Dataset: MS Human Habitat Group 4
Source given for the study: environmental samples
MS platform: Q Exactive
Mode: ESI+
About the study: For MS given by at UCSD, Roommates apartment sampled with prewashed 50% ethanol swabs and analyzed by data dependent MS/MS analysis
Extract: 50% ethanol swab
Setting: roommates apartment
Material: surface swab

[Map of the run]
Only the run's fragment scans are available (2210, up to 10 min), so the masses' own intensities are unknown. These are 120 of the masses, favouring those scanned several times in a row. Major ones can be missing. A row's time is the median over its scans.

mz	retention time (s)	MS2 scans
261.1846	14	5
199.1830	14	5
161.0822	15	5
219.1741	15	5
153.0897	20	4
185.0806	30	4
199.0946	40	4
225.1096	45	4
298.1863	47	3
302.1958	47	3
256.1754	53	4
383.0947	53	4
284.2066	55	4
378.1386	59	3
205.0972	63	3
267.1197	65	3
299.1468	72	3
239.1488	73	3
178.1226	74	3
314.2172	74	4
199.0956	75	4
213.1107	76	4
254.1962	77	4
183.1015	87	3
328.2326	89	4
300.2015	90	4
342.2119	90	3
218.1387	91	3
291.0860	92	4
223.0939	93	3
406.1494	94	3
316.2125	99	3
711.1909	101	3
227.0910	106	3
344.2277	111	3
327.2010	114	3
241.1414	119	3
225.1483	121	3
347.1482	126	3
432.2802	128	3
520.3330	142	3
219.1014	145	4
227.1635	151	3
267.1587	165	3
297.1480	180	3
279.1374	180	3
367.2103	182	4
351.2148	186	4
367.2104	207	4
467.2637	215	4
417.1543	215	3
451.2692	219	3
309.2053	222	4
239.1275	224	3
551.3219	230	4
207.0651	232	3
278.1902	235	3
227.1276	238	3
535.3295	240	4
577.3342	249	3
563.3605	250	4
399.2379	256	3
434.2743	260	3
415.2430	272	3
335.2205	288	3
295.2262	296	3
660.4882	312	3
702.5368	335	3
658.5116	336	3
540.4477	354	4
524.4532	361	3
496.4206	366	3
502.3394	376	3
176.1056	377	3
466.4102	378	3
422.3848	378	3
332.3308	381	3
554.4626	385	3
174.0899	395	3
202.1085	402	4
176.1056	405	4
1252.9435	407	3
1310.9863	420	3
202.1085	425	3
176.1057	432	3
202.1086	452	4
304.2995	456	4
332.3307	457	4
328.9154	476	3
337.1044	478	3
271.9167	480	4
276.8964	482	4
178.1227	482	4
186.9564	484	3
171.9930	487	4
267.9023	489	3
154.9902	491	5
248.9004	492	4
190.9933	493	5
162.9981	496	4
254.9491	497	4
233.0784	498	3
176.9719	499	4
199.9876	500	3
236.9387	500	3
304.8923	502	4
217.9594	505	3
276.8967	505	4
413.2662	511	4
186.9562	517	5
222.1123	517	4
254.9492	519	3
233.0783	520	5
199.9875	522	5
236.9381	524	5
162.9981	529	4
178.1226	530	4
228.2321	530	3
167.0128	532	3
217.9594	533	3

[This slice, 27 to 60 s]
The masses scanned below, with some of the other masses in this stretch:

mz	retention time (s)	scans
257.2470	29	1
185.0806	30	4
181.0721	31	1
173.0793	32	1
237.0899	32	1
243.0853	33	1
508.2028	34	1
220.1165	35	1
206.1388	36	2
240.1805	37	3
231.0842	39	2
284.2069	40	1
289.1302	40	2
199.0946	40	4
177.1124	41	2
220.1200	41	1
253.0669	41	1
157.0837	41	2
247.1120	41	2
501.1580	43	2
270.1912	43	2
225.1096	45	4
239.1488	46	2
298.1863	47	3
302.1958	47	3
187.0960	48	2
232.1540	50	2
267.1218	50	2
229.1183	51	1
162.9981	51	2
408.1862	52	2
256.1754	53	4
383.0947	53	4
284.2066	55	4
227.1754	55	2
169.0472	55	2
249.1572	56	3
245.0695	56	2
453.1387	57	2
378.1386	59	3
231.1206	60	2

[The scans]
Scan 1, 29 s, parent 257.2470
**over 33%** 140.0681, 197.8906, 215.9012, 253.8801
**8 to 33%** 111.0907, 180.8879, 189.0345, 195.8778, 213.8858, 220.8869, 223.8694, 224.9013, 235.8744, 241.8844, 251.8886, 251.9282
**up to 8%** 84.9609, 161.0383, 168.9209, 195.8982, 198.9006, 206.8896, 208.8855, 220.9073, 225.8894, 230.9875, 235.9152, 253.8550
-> Reads as inorganic or metal-containing ion. Estimated probability 0.80.

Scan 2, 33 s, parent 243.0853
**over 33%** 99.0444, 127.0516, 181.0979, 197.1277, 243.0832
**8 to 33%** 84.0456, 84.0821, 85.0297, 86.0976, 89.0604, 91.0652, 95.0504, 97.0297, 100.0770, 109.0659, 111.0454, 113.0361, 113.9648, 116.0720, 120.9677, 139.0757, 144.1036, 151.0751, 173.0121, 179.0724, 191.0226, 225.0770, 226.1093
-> Fragments with one fitting formula: 99.0444 C5H7O2+, 89.0604 C4H9O2+. Possible markers: 89.0604 (polyethylene glycol unit).

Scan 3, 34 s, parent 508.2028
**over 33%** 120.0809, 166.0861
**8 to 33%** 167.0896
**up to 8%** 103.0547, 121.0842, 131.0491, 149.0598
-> Best ion formula, uncertain: C21H34NO13+. This ion alone may not settle the call. Estimated probability 0.69.
Annotated peaks:
  166.0861 C9H12NO2+
  120.0809 C8H10N+

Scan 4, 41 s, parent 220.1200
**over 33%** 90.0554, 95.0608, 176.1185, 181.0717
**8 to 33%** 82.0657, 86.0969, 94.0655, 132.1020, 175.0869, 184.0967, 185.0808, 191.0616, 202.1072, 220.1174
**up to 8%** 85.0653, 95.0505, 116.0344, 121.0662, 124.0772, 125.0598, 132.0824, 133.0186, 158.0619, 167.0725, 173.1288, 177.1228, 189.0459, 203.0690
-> Fragments with one fitting formula: 116.0344 C4H6NO3+, 95.0608 C5H7N2+, 90.0554 C3H8NO2+, 86.0969 C5H12N+, 85.0653 C5H9O+, 82.0657 C5H8N+.

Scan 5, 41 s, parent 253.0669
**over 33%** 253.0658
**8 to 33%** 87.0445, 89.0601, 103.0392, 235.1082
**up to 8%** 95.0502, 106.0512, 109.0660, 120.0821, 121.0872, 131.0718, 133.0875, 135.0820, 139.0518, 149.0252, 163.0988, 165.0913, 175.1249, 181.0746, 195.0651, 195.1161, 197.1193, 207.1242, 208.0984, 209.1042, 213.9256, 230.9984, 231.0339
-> Fragments with one fitting formula: 103.0392 C4H7O3+, 89.0601 C4H9O2+, 87.0445 C4H7O2+. Possible markers: 89.0601 (polyethylene glycol unit).

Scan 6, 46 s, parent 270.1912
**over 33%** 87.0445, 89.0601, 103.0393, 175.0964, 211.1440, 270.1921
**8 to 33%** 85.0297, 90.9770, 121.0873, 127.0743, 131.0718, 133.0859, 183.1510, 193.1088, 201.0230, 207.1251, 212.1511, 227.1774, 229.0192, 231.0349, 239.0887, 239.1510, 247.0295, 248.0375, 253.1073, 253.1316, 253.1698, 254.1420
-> Best ion formula, uncertain: C11H28NO6+. A better scan would help confirm this.

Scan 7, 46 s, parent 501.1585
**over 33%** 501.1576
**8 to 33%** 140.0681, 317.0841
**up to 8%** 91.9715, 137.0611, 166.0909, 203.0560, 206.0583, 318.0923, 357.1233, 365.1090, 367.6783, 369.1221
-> Tentatively Kelampayoside A, COc1cc(OC2OC(COC3OCC(O)(CO)C3O)C(O)C(O)C2O)cc(OC)c1OC or a related isomer (C20H30O13, [M+Na]+). A better scan would help confirm this. Estimated probability 0.62.
Ranked candidates for C20H30O13 [M+Na]+:
  Kelampayoside A, COc1cc(OC2OC(COC3OCC(O)(CO)C3O)C(O)C(O)C2O)cc(OC)c1OC 0.13
  COc1cc(OC2OC(COC3OCC(O)C(O)C3O)C(O)C(O)C2O)cc(OC)c1OC 0.04
  something else 0.83
Annotated peaks:
  501.1576 C20H30NaO13+ precursor
  365.1090 C14H21O11+
  317.0841 C11H18NaO9+
  203.0560 C8H11O6+

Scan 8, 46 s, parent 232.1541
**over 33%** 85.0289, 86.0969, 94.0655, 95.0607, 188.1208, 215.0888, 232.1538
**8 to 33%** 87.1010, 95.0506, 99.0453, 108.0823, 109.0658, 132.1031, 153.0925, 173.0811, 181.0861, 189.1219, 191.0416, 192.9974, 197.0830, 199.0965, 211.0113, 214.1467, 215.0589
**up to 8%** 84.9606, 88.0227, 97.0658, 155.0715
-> Composition C11H22NO4+; not identified further.

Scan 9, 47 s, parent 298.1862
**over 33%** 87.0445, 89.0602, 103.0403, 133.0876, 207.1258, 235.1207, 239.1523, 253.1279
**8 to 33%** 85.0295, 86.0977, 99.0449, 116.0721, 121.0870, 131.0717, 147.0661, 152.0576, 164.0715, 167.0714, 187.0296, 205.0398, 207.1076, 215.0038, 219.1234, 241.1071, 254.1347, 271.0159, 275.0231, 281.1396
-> Composition C12H28NO7+; not identified further. A better scan would help confirm this.

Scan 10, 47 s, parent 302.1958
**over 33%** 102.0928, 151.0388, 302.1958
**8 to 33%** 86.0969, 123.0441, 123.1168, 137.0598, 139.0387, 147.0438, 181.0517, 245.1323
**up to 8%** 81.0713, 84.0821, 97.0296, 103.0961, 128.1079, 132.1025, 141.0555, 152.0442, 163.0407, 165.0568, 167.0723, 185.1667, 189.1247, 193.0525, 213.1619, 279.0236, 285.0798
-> Composition C15H28NO5+; not identified further. A better scan would help confirm this. Estimated probability 0.98.
Annotated peaks:
  302.1958 C15H28NO5+ precursor
  151.0388 C8H7O3+
  147.0438 C9H7O2+
  139.0387 C7H7O3+
  137.0598 C8H9O2+
  123.1168 C9H15+
  123.0441 C7H7O2+
  86.0969 C5H12N+

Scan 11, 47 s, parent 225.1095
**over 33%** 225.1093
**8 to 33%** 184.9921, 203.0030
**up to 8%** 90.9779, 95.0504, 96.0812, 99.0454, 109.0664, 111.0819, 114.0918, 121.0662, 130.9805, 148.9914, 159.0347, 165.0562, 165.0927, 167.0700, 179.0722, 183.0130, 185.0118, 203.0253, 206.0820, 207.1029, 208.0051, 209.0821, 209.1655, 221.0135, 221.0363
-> Best ion formula, uncertain: C10H18NaO4+.

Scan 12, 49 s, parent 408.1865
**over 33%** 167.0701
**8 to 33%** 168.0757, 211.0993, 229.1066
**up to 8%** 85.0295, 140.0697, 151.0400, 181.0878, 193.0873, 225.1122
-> Tentatively COc1cc(CC(O)CO)cc(OC)c1OC1OC(CO)C(O)C(O)C1O or a related isomer (C17H26O10, [M+NH4]+). Estimated probability 0.53.
Annotated peaks:
  229.1066 C11H17O5+
  211.0993 C14H13NO+•
  167.0701 C9H11O3+

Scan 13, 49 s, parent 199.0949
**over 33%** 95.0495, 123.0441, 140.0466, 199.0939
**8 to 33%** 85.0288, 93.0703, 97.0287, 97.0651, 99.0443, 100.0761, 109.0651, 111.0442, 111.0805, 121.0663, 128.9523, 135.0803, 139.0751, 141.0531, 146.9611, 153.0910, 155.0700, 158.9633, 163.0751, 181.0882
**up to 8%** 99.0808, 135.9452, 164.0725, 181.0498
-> Neutral losses: 2 H2O to 163.0751, C2H4O2 to 139.0751, CH2O2 + H2O to 135.0803. Fragments with one fitting formula: 123.0441 C7H7O2+, 111.0805 C7H11O+, 111.0442 C6H7O2+, 109.0651 C7H9O+, 99.0808 C6H11O+, 99.0443 C5H7O2+, 97.0651 C6H9O+, 97.0287 C5H5O2+, 95.0495 C6H7O+, 85.0288 C4H5O2+.

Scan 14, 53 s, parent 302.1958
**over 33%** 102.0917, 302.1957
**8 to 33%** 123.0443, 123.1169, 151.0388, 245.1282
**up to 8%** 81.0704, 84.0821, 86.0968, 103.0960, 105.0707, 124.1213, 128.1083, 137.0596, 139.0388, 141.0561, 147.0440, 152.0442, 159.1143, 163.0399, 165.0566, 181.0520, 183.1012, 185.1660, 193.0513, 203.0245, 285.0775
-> [M+H]+ of C15H27NO5, probably CC1(C)CC(OC(=O)CCC(=O)O)CC(C)(C)N1CCO. Estimated probability 0.71.
Ranked candidates for C15H27NO5 [M+H]+:
  CC1(C)CC(OC(=O)CCC(=O)O)CC(C)(C)N1CCO 0.71
  something else 0.29
Annotated peaks:
  302.1957 C15H28NO5+ precursor
  151.0388 C8H7O3+
  147.0440 C9H7O2+
  139.0388 C7H7O3+
  137.0596 C8H9O2+
  123.1169 C9H15+
  123.0443 C7H7O2+
  102.0917 C5H12NO+
  86.0968 C5H12N+
  81.0704 C6H9+

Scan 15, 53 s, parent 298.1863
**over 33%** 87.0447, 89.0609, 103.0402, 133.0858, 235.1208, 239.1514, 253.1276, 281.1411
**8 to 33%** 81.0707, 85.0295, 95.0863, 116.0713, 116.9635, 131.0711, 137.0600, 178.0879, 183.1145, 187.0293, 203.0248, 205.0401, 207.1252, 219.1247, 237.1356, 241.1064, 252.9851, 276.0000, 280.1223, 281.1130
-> Composition C12H28NO7+; not identified further. A better scan would help confirm this.

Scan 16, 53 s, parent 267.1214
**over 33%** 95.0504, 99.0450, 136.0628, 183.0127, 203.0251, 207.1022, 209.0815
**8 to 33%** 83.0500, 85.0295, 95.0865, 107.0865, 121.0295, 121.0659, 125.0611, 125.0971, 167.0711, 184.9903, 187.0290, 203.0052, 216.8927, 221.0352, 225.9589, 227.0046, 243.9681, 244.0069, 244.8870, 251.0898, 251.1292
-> Not annotated.

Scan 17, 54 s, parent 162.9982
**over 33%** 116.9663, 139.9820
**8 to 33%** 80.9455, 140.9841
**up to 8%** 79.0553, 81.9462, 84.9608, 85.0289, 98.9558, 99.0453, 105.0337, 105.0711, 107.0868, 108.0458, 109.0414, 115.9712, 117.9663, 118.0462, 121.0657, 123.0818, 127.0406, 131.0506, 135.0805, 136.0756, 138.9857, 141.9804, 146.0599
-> Reads as inorganic or metal-containing ion. Estimated probability 0.80.

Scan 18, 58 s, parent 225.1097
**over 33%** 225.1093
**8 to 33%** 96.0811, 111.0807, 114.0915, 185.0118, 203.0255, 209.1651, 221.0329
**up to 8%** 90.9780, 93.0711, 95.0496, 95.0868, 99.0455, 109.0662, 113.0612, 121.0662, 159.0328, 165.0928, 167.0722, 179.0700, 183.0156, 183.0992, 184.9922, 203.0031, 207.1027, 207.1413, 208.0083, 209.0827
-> Best ion formula, uncertain: C10H18NaO4+.

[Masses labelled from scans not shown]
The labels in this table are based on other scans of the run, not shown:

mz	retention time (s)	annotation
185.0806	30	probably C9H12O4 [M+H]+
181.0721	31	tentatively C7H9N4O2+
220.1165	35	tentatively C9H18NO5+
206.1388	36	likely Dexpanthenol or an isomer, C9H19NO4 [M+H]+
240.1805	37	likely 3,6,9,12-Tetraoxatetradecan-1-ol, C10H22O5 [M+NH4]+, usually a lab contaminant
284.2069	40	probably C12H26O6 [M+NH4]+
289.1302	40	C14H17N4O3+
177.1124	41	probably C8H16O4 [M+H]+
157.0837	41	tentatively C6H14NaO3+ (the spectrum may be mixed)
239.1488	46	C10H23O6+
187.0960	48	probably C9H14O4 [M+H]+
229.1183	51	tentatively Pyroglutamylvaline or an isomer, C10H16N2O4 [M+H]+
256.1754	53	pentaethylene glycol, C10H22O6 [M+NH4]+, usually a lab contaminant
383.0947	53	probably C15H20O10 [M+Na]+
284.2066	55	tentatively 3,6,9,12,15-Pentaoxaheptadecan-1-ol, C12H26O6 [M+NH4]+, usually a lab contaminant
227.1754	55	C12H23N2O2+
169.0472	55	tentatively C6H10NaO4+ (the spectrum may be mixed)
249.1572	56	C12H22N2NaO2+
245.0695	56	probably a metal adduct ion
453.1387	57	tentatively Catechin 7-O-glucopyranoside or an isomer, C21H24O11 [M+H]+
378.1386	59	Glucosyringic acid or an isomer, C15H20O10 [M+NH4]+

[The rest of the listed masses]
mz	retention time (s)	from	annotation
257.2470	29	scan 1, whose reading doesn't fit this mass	unassigned
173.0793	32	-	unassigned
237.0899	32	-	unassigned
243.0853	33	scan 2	unassigned
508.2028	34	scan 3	tentatively C21H34NO13+
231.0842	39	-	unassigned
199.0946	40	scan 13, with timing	probably [M+Na]+ of the molecule that gives 177.1124 (C8H16O4)
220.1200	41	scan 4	unassigned
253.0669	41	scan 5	unassigned
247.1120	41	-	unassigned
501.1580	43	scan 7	tentatively Kelampayoside A or an isomer, C20H30O13 [M+Na]+
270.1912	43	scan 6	tentatively C11H28NO6+
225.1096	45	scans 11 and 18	tentatively C10H18NaO4+
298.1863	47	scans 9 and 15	probably C12H28NO7+
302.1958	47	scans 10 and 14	likely CC1(C)CC(OC(=O)CCC(=O)O)CC(C)(C)N1CCO, C15H27NO5 [M+H]+, usually a lab contaminant
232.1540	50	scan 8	probably C11H22NO4+
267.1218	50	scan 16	unassigned
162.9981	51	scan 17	probably an inorganic or metal-containing ion
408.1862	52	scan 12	tentatively COc1cc(CC(O)CO)cc(OC)c1OC1OC(CO)C(O)C(O)C1O or an isomer, C17H26O10 [M+NH4]+
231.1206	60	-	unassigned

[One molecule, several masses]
- At 41 s, 2 masses probably come from one molecule, C8H16O4: 177.1124 [M+H]+ and 199.0946 [M+Na]+.